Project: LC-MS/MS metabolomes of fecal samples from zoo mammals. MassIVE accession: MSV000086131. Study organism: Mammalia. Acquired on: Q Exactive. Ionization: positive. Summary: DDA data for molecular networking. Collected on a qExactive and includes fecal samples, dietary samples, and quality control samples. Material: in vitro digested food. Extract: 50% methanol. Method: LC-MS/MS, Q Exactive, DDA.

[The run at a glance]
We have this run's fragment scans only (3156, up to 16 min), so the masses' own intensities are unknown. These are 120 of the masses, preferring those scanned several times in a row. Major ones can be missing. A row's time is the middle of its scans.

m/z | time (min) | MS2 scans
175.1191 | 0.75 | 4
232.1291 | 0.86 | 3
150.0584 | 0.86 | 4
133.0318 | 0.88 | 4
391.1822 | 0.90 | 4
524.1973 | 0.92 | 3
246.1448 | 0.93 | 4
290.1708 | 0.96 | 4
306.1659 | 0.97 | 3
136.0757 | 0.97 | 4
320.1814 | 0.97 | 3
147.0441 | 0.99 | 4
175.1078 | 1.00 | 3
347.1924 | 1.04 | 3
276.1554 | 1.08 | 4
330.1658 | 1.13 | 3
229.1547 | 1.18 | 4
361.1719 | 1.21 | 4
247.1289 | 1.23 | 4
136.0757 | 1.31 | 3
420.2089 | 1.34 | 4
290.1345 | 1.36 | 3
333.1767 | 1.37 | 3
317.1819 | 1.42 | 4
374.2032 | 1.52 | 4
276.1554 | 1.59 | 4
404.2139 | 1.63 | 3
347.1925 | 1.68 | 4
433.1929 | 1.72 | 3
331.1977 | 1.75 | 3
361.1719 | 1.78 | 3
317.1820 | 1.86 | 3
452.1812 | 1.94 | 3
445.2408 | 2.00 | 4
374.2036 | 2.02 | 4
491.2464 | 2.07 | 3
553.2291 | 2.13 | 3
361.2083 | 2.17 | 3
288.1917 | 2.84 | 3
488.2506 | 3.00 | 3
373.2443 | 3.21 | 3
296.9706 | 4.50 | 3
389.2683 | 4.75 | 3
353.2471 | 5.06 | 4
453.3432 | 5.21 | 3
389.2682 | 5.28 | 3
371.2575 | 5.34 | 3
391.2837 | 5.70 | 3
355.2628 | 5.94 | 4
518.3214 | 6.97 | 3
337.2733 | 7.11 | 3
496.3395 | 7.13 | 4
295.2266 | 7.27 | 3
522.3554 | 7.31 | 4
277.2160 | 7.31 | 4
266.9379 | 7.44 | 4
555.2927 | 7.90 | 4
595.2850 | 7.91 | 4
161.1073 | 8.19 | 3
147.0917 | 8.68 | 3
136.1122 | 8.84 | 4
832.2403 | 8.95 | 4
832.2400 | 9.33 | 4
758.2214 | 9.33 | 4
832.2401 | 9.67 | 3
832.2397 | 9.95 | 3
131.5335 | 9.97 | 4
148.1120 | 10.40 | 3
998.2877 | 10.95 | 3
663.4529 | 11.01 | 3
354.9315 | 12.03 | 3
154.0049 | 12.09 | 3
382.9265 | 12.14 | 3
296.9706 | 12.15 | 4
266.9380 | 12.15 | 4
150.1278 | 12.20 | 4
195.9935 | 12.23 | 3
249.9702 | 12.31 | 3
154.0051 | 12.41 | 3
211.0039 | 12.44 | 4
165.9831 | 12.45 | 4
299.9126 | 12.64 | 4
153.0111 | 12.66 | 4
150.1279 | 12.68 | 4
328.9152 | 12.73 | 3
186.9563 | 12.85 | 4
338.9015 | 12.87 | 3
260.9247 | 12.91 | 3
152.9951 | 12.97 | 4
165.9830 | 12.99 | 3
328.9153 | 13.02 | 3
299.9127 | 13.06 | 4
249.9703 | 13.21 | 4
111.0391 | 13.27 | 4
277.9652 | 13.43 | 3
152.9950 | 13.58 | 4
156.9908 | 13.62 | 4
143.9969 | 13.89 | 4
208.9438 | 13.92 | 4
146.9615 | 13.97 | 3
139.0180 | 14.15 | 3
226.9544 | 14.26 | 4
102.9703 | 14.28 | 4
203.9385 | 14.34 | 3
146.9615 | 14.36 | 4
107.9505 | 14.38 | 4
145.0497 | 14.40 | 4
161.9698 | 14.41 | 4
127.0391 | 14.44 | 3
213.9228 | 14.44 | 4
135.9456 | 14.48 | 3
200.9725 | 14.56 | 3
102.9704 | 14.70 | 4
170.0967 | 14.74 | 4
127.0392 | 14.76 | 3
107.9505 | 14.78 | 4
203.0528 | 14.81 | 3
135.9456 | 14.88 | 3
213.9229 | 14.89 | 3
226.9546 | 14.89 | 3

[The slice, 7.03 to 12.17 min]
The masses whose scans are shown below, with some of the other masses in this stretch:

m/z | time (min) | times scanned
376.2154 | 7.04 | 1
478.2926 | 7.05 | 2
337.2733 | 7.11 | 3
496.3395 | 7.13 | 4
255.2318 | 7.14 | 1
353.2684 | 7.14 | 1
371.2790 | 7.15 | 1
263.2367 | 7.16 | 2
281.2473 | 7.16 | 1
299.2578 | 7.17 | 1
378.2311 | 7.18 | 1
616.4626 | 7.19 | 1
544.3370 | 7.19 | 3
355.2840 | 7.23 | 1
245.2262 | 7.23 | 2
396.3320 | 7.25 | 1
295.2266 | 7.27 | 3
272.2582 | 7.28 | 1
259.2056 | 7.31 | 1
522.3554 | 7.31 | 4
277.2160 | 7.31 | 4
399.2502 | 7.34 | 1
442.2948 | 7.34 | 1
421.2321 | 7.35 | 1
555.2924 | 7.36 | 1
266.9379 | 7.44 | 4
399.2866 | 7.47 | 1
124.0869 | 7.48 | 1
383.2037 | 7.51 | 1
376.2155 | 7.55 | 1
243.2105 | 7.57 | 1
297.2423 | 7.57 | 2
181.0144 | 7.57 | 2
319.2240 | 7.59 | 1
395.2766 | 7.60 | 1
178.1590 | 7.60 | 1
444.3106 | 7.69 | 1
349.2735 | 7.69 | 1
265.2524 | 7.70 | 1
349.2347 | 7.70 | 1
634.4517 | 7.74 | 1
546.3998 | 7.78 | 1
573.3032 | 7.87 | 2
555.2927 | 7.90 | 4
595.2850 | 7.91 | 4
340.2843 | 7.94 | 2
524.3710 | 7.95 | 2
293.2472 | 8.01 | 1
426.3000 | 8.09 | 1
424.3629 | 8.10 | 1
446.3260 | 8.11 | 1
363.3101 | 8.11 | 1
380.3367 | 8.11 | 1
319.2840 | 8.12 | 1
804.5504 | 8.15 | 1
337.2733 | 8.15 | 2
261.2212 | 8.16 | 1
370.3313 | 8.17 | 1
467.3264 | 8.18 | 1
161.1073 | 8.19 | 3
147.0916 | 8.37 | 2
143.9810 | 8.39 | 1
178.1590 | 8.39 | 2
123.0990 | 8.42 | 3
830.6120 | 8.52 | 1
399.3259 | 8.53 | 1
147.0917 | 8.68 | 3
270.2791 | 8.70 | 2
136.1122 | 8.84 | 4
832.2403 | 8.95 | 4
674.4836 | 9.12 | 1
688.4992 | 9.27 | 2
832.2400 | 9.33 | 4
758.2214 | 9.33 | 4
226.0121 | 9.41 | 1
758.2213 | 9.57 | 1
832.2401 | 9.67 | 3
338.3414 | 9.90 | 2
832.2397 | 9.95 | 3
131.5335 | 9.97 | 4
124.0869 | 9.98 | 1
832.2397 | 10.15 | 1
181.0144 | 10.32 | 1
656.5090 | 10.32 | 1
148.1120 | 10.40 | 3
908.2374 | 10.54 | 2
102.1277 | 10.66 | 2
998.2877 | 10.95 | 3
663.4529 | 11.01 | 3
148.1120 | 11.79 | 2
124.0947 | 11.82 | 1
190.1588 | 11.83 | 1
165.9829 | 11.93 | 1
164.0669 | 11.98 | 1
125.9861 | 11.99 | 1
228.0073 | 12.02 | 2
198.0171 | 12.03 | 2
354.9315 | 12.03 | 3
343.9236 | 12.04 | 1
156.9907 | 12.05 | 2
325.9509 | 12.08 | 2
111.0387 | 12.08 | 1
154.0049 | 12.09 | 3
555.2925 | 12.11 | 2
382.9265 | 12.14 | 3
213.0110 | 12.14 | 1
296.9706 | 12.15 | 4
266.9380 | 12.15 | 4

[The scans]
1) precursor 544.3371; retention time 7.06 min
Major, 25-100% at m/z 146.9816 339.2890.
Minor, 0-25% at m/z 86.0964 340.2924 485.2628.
Ion C26H52NNaO7P+, likely [M+Na]+ of C26H52NO7P; structure open. Confidence 0.96. Class: Glycerophospholipids.
Assigned peaks:
- 86.0964: C5H12N+
- 146.9816: C2H5NaO4P+
- 339.2890: C21H39O3+
- 485.2628: C23H43NaO7P+ (C3H9N lost)

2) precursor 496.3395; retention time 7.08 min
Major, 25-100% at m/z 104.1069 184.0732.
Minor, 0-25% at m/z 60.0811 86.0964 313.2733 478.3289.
Level 3: LPC 16:0 | C24H50NO7P | [M+H]+. The spectrum gives chain length, not branching or attachment site.
Assigned peaks:
- 86.0964: C5H12N+
- 104.1069: C5H14NO+
- 184.0732: C5H15NO4P+

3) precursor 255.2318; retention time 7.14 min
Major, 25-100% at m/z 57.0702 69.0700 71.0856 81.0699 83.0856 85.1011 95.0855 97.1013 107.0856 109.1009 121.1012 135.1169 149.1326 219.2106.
The ion is C16H31O2+. Confidence 1.00. Class: Fatty Acyls.
Assigned peaks:
- 57.0702: C4H9+
- 69.0700: C5H9+
- 71.0856: C5H11+
- 81.0699: C6H9+
- 83.0856: C6H11+
- 85.1011: C6H13+
- 95.0855: C7H11+
- 97.1013: C7H13+
- 107.0856: C8H11+
- 109.1009: C8H13+
- 121.1012: C9H13+
- 135.1169: C10H15+
- 219.2106: C16H27+ (2 H2O lost)

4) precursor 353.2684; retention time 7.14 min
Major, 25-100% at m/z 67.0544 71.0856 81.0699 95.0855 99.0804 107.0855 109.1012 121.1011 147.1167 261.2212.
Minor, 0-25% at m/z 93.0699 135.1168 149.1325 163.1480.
The ion is C21H37O4+. Confidence 1.00.
Assigned peaks:
- 67.0544: C5H7+
- 71.0856: C5H11+
- 81.0699: C6H9+
- 93.0699: C7H9+
- 95.0855: C7H11+
- 99.0804: C6H11O+
- 107.0855: C8H11+
- 109.1012: C8H13+
- 121.1011: C9H13+
- 135.1168: C10H15+
- 147.1167: C11H15+
- 149.1325: C11H17+
- 163.1480: C12H19+
- 261.2212: C18H29O+ (C3H8O3 lost)

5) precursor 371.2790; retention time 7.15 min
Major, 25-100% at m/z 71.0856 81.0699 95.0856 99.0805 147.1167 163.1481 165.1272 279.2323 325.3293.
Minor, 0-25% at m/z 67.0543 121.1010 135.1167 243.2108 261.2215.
A weak lead: MG 18:2;O, C21H38O5, [M+H]+. Confidence 0.68.
Assigned peaks:
- 67.0543: C5H7+
- 71.0856: C5H11+
- 81.0699: C6H9+
- 95.0856: C7H11+
- 99.0805: C6H11O+
- 121.1010: C9H13+
- 135.1167: C10H15+
- 147.1167: C11H15+
- 163.1481: C12H19+
- 165.1272: C11H17O+
- 243.2108: C18H27+
- 261.2215: C18H29O+
- 279.2323: C18H31O2+ (C3H8O3 lost)

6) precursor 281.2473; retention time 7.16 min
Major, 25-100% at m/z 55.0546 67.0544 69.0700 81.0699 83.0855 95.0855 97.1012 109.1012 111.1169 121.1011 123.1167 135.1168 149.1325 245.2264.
The ion is C18H33O2+. Confidence 1.00.
Assigned peaks:
- 55.0546: C4H7+
- 67.0544: C5H7+
- 69.0700: C5H9+
- 81.0699: C6H9+
- 83.0855: C6H11+
- 95.0855: C7H11+
- 97.1012: C7H13+
- 109.1012: C8H13+
- 111.1169: C8H15+
- 121.1011: C9H13+
- 123.1167: C9H15+
- 135.1168: C10H15+
- 149.1325: C11H17+
- 245.2264: C18H29+ (2 H2O lost)

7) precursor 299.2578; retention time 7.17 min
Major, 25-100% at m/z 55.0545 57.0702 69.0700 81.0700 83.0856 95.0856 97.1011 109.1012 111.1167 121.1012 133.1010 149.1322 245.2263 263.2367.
The ion is C18H35O3+. Confidence 1.00.
Assigned peaks:
- 55.0545: C4H7+
- 57.0702: C4H9+
- 69.0700: C5H9+
- 81.0700: C6H9+
- 83.0856: C6H11+
- 95.0856: C7H11+
- 97.1011: C7H13+
- 109.1012: C8H13+
- 111.1167: C8H15+
- 121.1012: C9H13+
- 133.1010: C10H13+
- 149.1322: C11H17+
- 245.2263: C18H29+ (3 H2O lost)
- 263.2367: C18H31O+ (2 H2O lost)

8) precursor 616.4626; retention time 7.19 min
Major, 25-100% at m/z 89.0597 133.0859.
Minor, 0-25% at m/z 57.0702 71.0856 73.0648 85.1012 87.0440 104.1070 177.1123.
Ion C30H66NO11+, likely [M+NH4]+ of C30H62O11; structure open. Confidence 0.98.
Chance of each structure for C30H62O11 [M+NH4]+:
- CCCCCCCCCCOCCOCCOCCOCCOCCOCCOCCOCCOCCOCCO, p=46%
- not listed, p=54%
Assigned peaks:
- 57.0702: C4H9+
- 71.0856: C5H11+
- 85.1012: C6H13+
- 87.0440: C4H7O2+
- 89.0597: C4H9O2+
- 133.0859: C6H13O3+
- 177.1123: C8H17O4+

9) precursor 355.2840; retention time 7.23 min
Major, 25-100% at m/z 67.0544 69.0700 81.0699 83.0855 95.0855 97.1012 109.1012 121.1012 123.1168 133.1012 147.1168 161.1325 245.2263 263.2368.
Ion C21H39O4+, likely [M+H]+ of C21H38O4; structure open. Confidence 0.97.
Assigned peaks:
- 67.0544: C5H7+
- 69.0700: C5H9+
- 81.0699: C6H9+
- 83.0855: C6H11+
- 95.0855: C7H11+
- 97.1012: C7H13+
- 109.1012: C8H13+
- 121.1012: C9H13+
- 123.1168: C9H15+
- 133.1012: C10H13+
- 147.1168: C11H15+
- 161.1325: C12H17+
- 245.2263: C18H29+
- 263.2368: C18H31O+ (C3H8O3 lost)

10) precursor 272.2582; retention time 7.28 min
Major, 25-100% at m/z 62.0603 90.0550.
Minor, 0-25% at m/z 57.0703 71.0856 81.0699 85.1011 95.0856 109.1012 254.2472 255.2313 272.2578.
N-acylethanolamine; NAE 14:0; C16H33NO2; [M+H]+.
Assigned peaks:
- 57.0703: C4H9+
- 62.0603: C2H8NO+
- 71.0856: C5H11+
- 85.1011: C6H13+
- 90.0550: C3H8NO2+
- 95.0856: C7H11+
- 109.1012: C8H13+
- 254.2472: C16H32NO+ (H2O lost)
- 255.2313: C16H31O2+ (NH3 lost)
- 272.2578: C16H34NO2+ (precursor)

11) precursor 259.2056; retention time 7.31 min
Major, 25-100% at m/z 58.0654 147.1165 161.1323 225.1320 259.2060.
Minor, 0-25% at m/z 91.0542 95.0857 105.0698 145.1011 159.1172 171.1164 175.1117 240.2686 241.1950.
The ion is C18H27O+. Confidence 0.93.
Assigned peaks:
- 91.0542: C7H7+
- 95.0857: C7H11+
- 105.0698: C8H9+
- 145.1011: C11H13+
- 147.1165: C11H15+
- 159.1172: C12H15+
- 161.1323: C12H17+ (C6H10O lost)
- 171.1164: C13H15+ (C5H12O lost)
- 175.1117: C12H15O+ (C6H12 lost)
- 241.1950: C18H25+ (H2O lost)
- 259.2060: C18H27O+ (precursor)

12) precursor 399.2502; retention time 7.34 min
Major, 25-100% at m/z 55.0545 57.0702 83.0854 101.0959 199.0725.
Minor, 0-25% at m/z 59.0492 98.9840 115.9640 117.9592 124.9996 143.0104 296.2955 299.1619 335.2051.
Tri(butoxyethyl)phosphate, C18H39O7P, [M+H]+, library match (level 2). SMILES C(CCC)OCCOP(=O)(OCCOCCCC)OCCOCCCC.
Assigned peaks:
- 55.0545: C4H7+
- 57.0702: C4H9+
- 59.0492: C3H7O+
- 83.0854: C6H11+
- 98.9840: H4O4P+
- 101.0959: C6H13O+
- 124.9996: C2H6O4P+
- 143.0104: C2H8O5P+
- 199.0725: C6H16O5P+
- 299.1619: C12H28O6P+

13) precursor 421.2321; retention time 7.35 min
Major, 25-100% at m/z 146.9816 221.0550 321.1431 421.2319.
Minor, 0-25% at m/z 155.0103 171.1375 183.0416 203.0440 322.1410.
Appears at about the same time as scan 12, and together they fit one molecule, C18H39O7P, as [M+H]+ there and [M+Na]+ here. That would make the ion C18H39NaO7P+.
Chance of each structure for C18H39O7P [M+Na]+:
- Tri(butoxyethyl)phosphate, CCCCOCCOP(=O)(OCCOCCCC)OCCOCCCC, p=17%
- not listed, p=83%
Assigned peaks:
- 146.9816: C2H5NaO4P+
- 171.1375: C10H19O2+
- 203.0440: C6H13NaO4P+
- 221.0550: C6H15NaO5P+
- 321.1431: C12H27NaO6P+
- 421.2319: C18H39NaO7P+ (precursor)

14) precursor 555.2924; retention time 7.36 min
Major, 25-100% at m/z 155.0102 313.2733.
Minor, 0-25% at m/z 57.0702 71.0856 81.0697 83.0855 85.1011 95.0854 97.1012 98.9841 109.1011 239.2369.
Likely the lipid LPI 16:0 (C25H49O12P, [M+H-H2O]+). Confidence 0.82.
Assigned peaks:
- 57.0702: C4H9+
- 71.0856: C5H11+
- 81.0697: C6H9+
- 83.0855: C6H11+
- 85.1011: C6H13+
- 95.0854: C7H11+
- 97.1012: C7H13+
- 98.9841: H4O4P+
- 109.1011: C8H13+
- 155.0102: C3H8O5P+
- 313.2733: C19H37O3+

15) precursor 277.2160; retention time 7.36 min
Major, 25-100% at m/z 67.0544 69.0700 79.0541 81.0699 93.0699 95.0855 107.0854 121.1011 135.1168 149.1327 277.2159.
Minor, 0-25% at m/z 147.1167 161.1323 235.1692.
The ion is C18H29O2+. Confidence 1.00.
Assigned peaks:
- 67.0544: C5H7+
- 69.0700: C5H9+
- 79.0541: C6H7+
- 81.0699: C6H9+
- 93.0699: C7H9+
- 95.0855: C7H11+
- 107.0854: C8H11+
- 121.1011: C9H13+
- 135.1168: C10H15+
- 147.1167: C11H15+
- 149.1327: C11H17+
- 161.1323: C12H17+
- 235.1692: C15H23O2+ (C3H6 lost)
- 277.2159: C18H29O2+ (precursor)

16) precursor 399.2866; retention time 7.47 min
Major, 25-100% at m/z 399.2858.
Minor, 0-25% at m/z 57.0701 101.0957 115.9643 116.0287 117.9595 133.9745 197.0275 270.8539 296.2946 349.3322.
Fragments with one fitting formula: 101.0957 C6H13O+, 57.0701 C4H9+. No formula scored well. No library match.

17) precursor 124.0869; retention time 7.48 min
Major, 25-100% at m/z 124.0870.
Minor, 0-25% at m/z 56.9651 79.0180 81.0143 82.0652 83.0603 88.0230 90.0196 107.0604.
The ion is C6H10N3+. Confidence 1.00. Class: Diazines.
Assigned peaks:
- 82.0652: C5H8N+ (CH2N2 lost)
- 83.0603: C4H7N2+ (C2H3N lost)
- 107.0604: C6H7N2+ (NH3 lost)
- 124.0870: C6H10N3+ (precursor)

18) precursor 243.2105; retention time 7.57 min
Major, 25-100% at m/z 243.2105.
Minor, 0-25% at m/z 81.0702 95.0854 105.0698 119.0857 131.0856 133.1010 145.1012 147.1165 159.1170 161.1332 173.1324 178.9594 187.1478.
The ion is C18H27+. Confidence 1.00.
Chance of each structure for C18H28O [M+H-H2O]+:
- CCC=CCC=CCC=CC=CC(O)CC=CCC (in silico), p=4%
- CCC=CCC=CC=CC(O)CC=CCC=CCC (in silico), p=3%
- CCC=CCC=CCC=CCC=CC=CC(O)CC (in silico), p=3%
- not listed, p=90%
Assigned peaks:
- 81.0702: C6H9+
- 95.0854: C7H11+
- 105.0698: C8H9+
- 119.0857: C9H11+
- 131.0856: C10H11+
- 133.1010: C10H13+
- 145.1012: C11H13+ (C7H14 lost)
- 147.1165: C11H15+ (C7H12 lost)
- 159.1170: C12H15+ (C6H12 lost)
- 161.1332: C12H17+ (C6H10 lost)
- 173.1324: C13H17+ (C5H10 lost)
- 187.1478: C14H19+ (C4H8 lost)
- 243.2105: C18H27+ (precursor)

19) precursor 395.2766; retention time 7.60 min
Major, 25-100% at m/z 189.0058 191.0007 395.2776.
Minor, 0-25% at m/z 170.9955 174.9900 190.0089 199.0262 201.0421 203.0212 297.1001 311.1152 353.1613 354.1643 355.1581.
The ion is C21H40NaO5+. Another ion of the same compound would help confirm this. Much of the strong signal is not assigned to this ion.

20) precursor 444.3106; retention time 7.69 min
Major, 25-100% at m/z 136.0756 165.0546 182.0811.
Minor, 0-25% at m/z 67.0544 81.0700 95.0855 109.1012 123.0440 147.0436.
A weak lead: FA 18:2 amide of tyrosine, C27H41NO4, [M+H]+. Confidence 0.60.
Assigned peaks:
- 67.0544: C5H7+
- 81.0700: C6H9+
- 95.0855: C7H11+
- 109.1012: C8H13+
- 123.0440: C7H7O2+
- 136.0756: C8H10NO+
- 165.0546: C9H9O3+
- 182.0811: C9H12NO3+

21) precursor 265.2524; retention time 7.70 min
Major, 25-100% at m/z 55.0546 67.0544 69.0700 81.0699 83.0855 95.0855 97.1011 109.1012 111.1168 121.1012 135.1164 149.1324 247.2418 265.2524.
C18H34O2, seen as [M+H-H2O]+: FA 18:1.
Assigned peaks:
- 55.0546: C4H7+
- 67.0544: C5H7+
- 69.0700: C5H9+
- 81.0699: C6H9+
- 83.0855: C6H11+
- 95.0855: C7H11+
- 97.1011: C7H13+
- 109.1012: C8H13+
- 111.1168: C8H15+
- 121.1012: C9H13+
- 135.1164: C10H15+
- 149.1324: C11H17+
- 247.2418: C18H31+ (H2O lost)
- 265.2524: C18H33O+ (precursor)

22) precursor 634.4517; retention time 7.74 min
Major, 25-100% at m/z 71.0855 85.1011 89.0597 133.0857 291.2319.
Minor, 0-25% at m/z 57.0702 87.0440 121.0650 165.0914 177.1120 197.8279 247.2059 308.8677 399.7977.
C33H60O10, [M+NH4]+: Nonoxynol-9 or an isomer (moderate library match). CCCCCCCCCc1ccc(OCCOCCOCCOCCOCCOCCOCCOCCOCCO)cc1.
Assigned peaks:
- 57.0702: C4H9+
- 71.0855: C5H11+
- 85.1011: C6H13+
- 87.0440: C4H7O2+
- 89.0597: C4H9O2+
- 121.0650: C8H9O+
- 133.0857: C6H13O3+
- 165.0914: C10H13O2+
- 177.1120: C8H17O4+
- 247.2059: C17H27O+
- 291.2319: C19H31O2+

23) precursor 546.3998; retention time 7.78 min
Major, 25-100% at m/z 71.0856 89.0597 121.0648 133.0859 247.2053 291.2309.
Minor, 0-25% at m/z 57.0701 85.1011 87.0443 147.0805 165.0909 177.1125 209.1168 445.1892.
Ion C29H56NO8+, likely [M+NH4]+ of C29H52O8; structure open. Confidence 0.98. Class: Phenol ethers.
Chance of each structure for C29H52O8 [M+NH4]+:
- CCCCCCCCCc1ccc(OCCOCCOCCOCCOCCOCCOCCO)cc1, p=49%
- CCCCCCC(C)(C)c1ccc(OCCOCCOCCOCCOCCOCCOCCO)cc1, p=6%
- CCC(C)CCC(CC)c1ccc(OCCOCCOCCOCCOCCOCCOCCO)cc1, p=5%
- CC(C)CCCCCCc1ccc(OCCOCCOCCOCCOCCOCCOCCO)cc1, p=3%
- not listed, p=37%
Assigned peaks:
- 57.0701: C4H9+
- 71.0856: C5H11+
- 85.1011: C6H13+
- 87.0443: C4H7O2+
- 121.0648: C8H9O+
- 147.0805: C10H11O+
- 165.0909: C10H13O2+
- 209.1168: C12H17O3+
- 247.2053: C17H27O+
- 291.2309: C19H31O2+

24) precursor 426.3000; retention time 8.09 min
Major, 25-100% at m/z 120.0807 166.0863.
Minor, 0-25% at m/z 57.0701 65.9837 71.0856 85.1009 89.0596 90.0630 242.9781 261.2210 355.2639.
Ion C27H40NO3+, likely [M+H]+ of C27H39NO3; structure open. Confidence 0.95. Class: Carboxylic acids and derivatives.
Assigned peaks:
- 120.0807: C8H10N+
- 166.0863: C9H12NO2+
- 261.2210: C18H29O+
- 355.2639: C24H35O2+ (C3H5NO lost)

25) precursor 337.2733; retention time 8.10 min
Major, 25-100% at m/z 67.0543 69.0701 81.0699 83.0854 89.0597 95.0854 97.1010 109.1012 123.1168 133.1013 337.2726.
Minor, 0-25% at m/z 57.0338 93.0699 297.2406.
Likely the lipid MG 18:2 (C21H38O4, [M+H-H2O]+). Confidence 0.90.
Assigned peaks:
- 57.0338: C3H5O+
- 67.0543: C5H7+
- 69.0701: C5H9+
- 81.0699: C6H9+
- 83.0854: C6H11+
- 93.0699: C7H9+
- 95.0854: C7H11+
- 97.1010: C7H13+
- 109.1012: C8H13+
- 123.1168: C9H15+
- 133.1013: C10H13+
- 337.2726: C21H37O3+ (precursor)

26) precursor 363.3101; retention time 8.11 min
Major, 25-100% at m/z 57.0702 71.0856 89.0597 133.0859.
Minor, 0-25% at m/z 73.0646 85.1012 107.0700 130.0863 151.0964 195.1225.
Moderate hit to 3,6,9,12-Tetraoxatetracosan-1-ol, CCCCCCCCCCCCOCCOCCOCCOCCO; C20H42O5 as [M+H]+. The formula is firmer than the structure. Branching and double-bond position are not determined by this spectrum.
Assigned peaks:
- 57.0702: C4H9+
- 71.0856: C5H11+
- 73.0646: C4H9O+
- 85.1012: C6H13+
- 107.0700: C4H11O3+
- 151.0964: C6H15O4+
- 195.1225: C8H19O5+

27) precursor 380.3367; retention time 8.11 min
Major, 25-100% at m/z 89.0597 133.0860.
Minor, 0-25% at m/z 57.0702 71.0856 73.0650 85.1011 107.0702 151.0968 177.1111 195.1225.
Appears at about the same time as scan 26, and together they fit one molecule, C20H42O5, as [M+H]+ there and [M+NH4]+ here. Likely 3,6,9,12-Tetraoxatetracosan-1-ol, CCCCCCCCCCCCOCCOCCOCCOCCO or a close isomer (C20H42O5, [M+NH4]+). Confidence 0.81. Class: Organooxygen compounds.
Assigned peaks:
- 57.0702: C4H9+
- 71.0856: C5H11+
- 85.1011: C6H13+
- 107.0702: C4H11O3+
- 151.0968: C6H15O4+
- 195.1225: C8H19O5+

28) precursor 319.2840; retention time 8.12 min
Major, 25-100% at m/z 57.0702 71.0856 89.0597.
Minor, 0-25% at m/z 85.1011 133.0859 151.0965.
C18H38O4, seen as [M+H]+. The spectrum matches Triethylene Glycol Monododecyl Ether, CCCCCCCCCCCCOCCOCCOCCO (MSI level 2). Chain, branch and double-bond positions are not determined.
Assigned peaks:
- 57.0702: C4H9+
- 71.0856: C5H11+
- 85.1011: C6H13+
- 151.0965: C6H15O4+

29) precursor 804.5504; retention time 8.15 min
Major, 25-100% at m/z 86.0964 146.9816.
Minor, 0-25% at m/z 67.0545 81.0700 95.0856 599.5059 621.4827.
A weak lead: PC 36:4, C44H80NO8P, [M+Na]+. Confidence 0.58.
Assigned peaks:
- 81.0700: C6H9+
- 86.0964: C5H12N+
- 95.0856: C7H11+
- 146.9816: C2H5NaO4P+
- 599.5059: C42H65NO+•

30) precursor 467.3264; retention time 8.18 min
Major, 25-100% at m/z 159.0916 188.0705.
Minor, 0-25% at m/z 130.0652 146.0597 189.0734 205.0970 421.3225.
A weak lead: FA 18:2 amide of tryptophan, C29H42N2O3, [M+H]+. Confidence 0.70.
Assigned peaks:
- 130.0652: C9H8N+
- 146.0597: C9H8NO+
- 159.0916: C10H11N2+
- 188.0705: C11H10NO2+
- 205.0970: C11H13N2O2+
- 421.3225: C28H41N2O+ (CH2O2 lost)

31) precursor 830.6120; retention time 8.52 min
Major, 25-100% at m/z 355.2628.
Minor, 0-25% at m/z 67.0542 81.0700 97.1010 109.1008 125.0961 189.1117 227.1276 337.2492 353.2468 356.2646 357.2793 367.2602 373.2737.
Fragments with one fitting formula: 125.0961 C8H13O+, 109.1008 C8H13+, 97.1010 C7H13+, 81.0700 C6H9+, 67.0542 C5H7+. No formula scored well. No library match.

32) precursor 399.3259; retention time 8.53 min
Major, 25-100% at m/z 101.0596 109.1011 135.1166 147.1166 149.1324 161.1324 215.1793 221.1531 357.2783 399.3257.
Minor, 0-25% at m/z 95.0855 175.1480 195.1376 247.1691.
The ion is C27H43O2+. Confidence 0.92.
Assigned peaks:
- 95.0855: C7H11+
- 101.0596: C5H9O2+
- 109.1011: C8H13+
- 135.1166: C10H15+
- 147.1166: C11H15+
- 149.1324: C11H17+
- 161.1324: C12H17+
- 175.1480: C13H19+
- 195.1376: C12H19O2+
- 215.1793: C16H23+
- 221.1531: C14H21O2+
- 247.1691: C16H23O2+
- 357.2783: C24H37O2+ (C3H6 lost)
- 399.3257: C27H43O2+ (precursor)

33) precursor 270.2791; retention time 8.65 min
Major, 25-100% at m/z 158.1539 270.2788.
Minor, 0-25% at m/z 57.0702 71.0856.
Ion C17H36NO+, likely [M+H]+ of C17H35NO; structure open. Confidence 0.97.
Chance of each structure for C17H35NO [M+H]+:
- N,N-bis(2-ethylhexyl)formamide, CCCCC(CC)CN(C=O)CC(CC)CCCC, p=28%
- N,N-dioctylformamide, CCCCCCCCN(C=O)CCCCCCCC, p=6%
- N-octylnonanamide, CCCCCCCCNC(=O)CCCCCCCC, p=4%
- not listed, p=62%
Assigned peaks:
- 57.0702: C4H9+
- 71.0856: C5H11+
- 158.1539: C9H20NO+
- 270.2788: C17H36NO+ (precursor)

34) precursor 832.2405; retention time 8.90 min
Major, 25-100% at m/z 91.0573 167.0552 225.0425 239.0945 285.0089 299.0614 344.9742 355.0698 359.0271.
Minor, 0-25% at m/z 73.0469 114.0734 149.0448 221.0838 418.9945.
Likely siloxane background ion. Confidence 0.95.

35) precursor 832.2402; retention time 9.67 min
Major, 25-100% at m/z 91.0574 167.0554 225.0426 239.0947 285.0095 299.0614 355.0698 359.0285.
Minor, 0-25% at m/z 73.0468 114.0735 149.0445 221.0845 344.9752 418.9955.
Likely siloxane background ion. Confidence 0.95.

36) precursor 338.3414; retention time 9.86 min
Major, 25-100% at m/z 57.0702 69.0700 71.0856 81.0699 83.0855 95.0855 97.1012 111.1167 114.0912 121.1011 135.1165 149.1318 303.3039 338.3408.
C22H43NO, seen as [M+H]+: FA 22:1 amide. The chain is known only by its carbons and double bonds.
Assigned peaks:
- 57.0702: C4H9+
- 69.0700: C5H9+
- 71.0856: C5H11+
- 81.0699: C6H9+
- 83.0855: C6H11+
- 95.0855: C7H11+
- 97.1012: C7H13+
- 111.1167: C8H15+
- 114.0912: C6H12NO+
- 121.1011: C9H13+
- 135.1165: C10H15+
- 149.1318: C11H17+
- 303.3039: C22H39+ (H2O + NH3 lost)
- 338.3408: C22H44NO+ (precursor)

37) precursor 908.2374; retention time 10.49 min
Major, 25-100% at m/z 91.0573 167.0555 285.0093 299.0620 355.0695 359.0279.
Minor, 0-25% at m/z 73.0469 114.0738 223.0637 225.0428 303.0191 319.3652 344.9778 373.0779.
Likely siloxane background ion. Confidence 0.95.

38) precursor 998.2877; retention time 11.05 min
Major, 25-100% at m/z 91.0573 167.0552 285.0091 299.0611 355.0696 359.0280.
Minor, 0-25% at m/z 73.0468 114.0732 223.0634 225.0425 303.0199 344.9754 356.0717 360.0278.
Likely siloxane background ion. Confidence 0.95.

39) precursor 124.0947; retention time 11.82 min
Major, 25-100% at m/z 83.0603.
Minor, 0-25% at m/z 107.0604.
Ion formula probably C7H11N2+. What was isolated is the M+1 isotope of that ion. Confidence 0.69.

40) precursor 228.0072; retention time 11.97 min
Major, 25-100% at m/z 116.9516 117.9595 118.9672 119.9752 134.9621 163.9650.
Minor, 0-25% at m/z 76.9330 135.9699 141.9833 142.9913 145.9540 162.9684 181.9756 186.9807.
Likely inorganic or metal-containing ion. Confidence 0.80.

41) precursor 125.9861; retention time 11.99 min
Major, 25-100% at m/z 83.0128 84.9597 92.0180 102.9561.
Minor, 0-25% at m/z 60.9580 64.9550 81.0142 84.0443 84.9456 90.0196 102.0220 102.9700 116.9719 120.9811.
Likely inorganic or metal-containing ion. Confidence 0.80.

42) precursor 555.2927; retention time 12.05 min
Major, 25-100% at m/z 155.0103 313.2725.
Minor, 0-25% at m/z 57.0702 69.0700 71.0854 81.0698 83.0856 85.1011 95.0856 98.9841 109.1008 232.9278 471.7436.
Likely the lipid LPI 16:0 (C25H49O12P, [M+H-H2O]+). Confidence 0.81.
Assigned peaks:
- 57.0702: C4H9+
- 69.0700: C5H9+
- 71.0854: C5H11+
- 81.0698: C6H9+
- 83.0856: C6H11+
- 85.1011: C6H13+
- 95.0856: C7H11+
- 98.9841: H4O4P+
- 155.0103: C3H8O5P+
- 313.2725: C19H37O3+

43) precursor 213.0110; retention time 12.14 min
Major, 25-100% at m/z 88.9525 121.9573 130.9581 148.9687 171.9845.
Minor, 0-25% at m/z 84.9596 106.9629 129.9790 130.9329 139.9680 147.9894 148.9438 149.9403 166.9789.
Likely inorganic or metal-containing ion. Confidence 0.80.

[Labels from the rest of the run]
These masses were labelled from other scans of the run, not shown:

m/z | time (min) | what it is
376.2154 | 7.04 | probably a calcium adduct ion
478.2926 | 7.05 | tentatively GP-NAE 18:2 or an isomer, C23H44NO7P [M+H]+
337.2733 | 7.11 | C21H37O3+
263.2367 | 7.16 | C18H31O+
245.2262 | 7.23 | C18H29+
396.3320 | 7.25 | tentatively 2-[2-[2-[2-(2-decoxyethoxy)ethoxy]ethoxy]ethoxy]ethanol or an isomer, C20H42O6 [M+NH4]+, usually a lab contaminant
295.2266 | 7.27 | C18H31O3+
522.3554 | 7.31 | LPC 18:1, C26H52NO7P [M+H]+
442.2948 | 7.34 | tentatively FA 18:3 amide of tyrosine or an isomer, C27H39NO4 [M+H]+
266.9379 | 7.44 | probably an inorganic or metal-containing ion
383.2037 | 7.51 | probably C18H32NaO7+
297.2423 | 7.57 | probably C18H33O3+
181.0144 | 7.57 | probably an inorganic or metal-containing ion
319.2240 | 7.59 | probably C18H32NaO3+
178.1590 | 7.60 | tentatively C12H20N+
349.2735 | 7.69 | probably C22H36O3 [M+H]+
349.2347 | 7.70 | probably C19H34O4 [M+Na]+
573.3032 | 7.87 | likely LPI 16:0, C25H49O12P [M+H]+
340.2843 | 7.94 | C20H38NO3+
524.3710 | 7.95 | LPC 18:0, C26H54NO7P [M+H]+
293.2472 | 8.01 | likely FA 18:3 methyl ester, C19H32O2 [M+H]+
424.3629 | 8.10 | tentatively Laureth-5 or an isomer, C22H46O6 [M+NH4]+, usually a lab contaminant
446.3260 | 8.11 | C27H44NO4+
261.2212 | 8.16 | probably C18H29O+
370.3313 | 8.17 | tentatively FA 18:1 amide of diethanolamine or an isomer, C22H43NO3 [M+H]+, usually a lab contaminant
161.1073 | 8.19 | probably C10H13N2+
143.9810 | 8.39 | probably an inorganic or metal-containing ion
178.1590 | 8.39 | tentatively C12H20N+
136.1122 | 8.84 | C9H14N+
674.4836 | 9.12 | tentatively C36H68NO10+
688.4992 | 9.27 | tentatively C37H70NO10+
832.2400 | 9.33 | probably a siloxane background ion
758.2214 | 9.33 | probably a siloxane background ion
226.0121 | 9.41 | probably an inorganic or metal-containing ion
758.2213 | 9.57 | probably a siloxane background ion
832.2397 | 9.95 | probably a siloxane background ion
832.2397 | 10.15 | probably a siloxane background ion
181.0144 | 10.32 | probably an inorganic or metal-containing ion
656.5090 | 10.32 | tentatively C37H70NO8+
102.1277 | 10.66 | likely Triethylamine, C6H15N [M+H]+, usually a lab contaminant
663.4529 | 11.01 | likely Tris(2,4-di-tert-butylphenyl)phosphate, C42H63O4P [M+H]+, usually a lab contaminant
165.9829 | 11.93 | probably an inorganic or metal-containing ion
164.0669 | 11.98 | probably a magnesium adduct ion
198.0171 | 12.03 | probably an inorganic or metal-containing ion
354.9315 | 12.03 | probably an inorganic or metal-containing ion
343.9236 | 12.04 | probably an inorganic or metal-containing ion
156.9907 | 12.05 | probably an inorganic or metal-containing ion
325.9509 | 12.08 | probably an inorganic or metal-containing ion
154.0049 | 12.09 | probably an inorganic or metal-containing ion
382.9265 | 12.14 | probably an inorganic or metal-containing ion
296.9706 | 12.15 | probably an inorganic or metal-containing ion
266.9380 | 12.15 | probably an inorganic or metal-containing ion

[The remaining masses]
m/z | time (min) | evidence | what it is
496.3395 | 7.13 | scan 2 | LPC 16:0, C24H50NO7P [M+H]+
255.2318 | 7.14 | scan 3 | C16H31O2+
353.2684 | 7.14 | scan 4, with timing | probably [M+H-H2O]+ of the molecule that gives 371.2790 (tentatively MG 18:2;O)
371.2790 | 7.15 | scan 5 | tentatively MG 18:2;O, C21H38O5 [M+H]+
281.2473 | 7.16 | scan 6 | C18H33O2+
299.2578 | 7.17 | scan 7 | C18H35O3+
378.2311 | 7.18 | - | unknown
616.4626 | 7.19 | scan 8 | probably C30H62O11 [M+NH4]+, in a PEG-type series, so probably a contaminant
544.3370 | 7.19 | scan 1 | probably C26H52NO7P [M+Na]+
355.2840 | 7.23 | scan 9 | probably C21H38O4 [M+H]+
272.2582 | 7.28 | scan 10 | NAE 14:0, C16H33NO2 [M+H]+
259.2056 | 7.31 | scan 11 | C18H27O+
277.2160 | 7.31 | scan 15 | C18H29O2+
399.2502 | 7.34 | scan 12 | putatively Tri(butoxyethyl)phosphate, C18H39O7P [M+H]+, usually a lab contaminant
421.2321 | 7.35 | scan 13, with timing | probably [M+Na]+ of the molecule that gives 399.2502 (putatively Tri(butoxyethyl)phosphate), usually a lab contaminant
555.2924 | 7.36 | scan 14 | likely LPI 16:0, C25H49O12P [M+H-H2O]+
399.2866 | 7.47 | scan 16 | unknown
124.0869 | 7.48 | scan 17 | C6H10N3+
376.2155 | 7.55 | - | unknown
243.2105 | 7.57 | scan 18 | C18H27+
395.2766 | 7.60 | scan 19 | probably C21H40NaO5+ (the spectrum may be mixed)
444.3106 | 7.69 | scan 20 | tentatively FA 18:2 amide of tyrosine, C27H41NO4 [M+H]+
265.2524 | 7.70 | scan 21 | putatively FA 18:1, C18H34O2 [M+H-H2O]+
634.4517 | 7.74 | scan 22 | tentatively Nonoxynol-9 or an isomer, C33H60O10 [M+NH4]+, usually a lab contaminant
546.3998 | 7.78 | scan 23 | probably C29H52O8 [M+NH4]+
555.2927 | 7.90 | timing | probably [M+H-H2O]+ of the molecule that gives 573.3032 (likely LPI 16:0)
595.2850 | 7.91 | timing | probably [M+Na]+ of the molecule that gives 573.3032 (likely LPI 16:0)
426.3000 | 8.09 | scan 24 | probably C27H39NO3 [M+H]+
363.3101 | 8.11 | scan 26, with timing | probably [M+H]+ of the molecule that gives 380.3367 (likely 3,6,9,12-Tetraoxatetracosan-1-ol or an isomer), usually a lab contaminant
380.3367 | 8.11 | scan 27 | likely 3,6,9,12-Tetraoxatetracosan-1-ol or an isomer, C20H42O5 [M+NH4]+, usually a lab contaminant
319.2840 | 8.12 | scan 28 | putatively Triethylene Glycol Monododecyl Ether or an isomer, C18H38O4 [M+H]+, usually a lab contaminant
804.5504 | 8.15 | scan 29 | tentatively PC 36:4, C44H80NO8P [M+Na]+
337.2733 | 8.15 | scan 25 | likely MG 18:2, C21H38O4 [M+H-H2O]+
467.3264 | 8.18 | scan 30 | tentatively FA 18:2 amide of tryptophan, C29H42N2O3 [M+H]+
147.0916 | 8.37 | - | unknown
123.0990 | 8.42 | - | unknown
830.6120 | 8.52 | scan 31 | unknown
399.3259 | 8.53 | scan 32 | C27H43O2+
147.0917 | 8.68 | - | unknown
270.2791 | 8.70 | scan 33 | probably C17H35NO [M+H]+
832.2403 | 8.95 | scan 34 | probably a siloxane background ion
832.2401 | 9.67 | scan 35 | probably a siloxane background ion
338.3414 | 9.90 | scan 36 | putatively FA 22:1 amide, C22H43NO [M+H]+, usually a lab contaminant
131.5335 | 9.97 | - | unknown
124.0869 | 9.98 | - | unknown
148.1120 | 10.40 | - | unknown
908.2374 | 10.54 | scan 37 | probably a siloxane background ion
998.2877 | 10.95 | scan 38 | probably a siloxane background ion
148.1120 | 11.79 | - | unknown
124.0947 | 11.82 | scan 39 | perhaps an isotope peak of C7H11N2+
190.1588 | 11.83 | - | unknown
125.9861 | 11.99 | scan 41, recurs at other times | probably an inorganic or metal-containing ion (perhaps background, or a peak's tail)
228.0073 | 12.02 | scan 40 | probably an inorganic or metal-containing ion
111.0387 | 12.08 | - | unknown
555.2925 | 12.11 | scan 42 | likely LPI 16:0, C25H49O12P [M+H-H2O]+
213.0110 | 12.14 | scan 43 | probably an inorganic or metal-containing ion

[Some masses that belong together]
- At 7.15 min, 2 masses probably come from one molecule, tentatively MG 18:2;O (C21H38O5): 371.2790 [M+H]+ and 353.2684 [M+H-H2O]+.
- At 7.34 min, 2 masses probably come from one molecule, putatively Tri(butoxyethyl)phosphate (C18H39O7P), usually a lab contaminant: 399.2502 [M+H]+ and 421.2321 [M+Na]+.
- At 7.87 min, 3 masses probably come from one molecule, likely LPI 16:0 (C25H49O12P): 573.3032 [M+H]+, 595.2850 [M+Na]+ and 555.2927 [M+H-H2O]+.
- At 8.11 min, 2 masses probably come from one molecule, likely 3,6,9,12-Tetraoxatetracosan-1-ol or an isomer (C20H42O5), usually a lab contaminant: 380.3367 [M+NH4]+ and 363.3101 [M+H]+.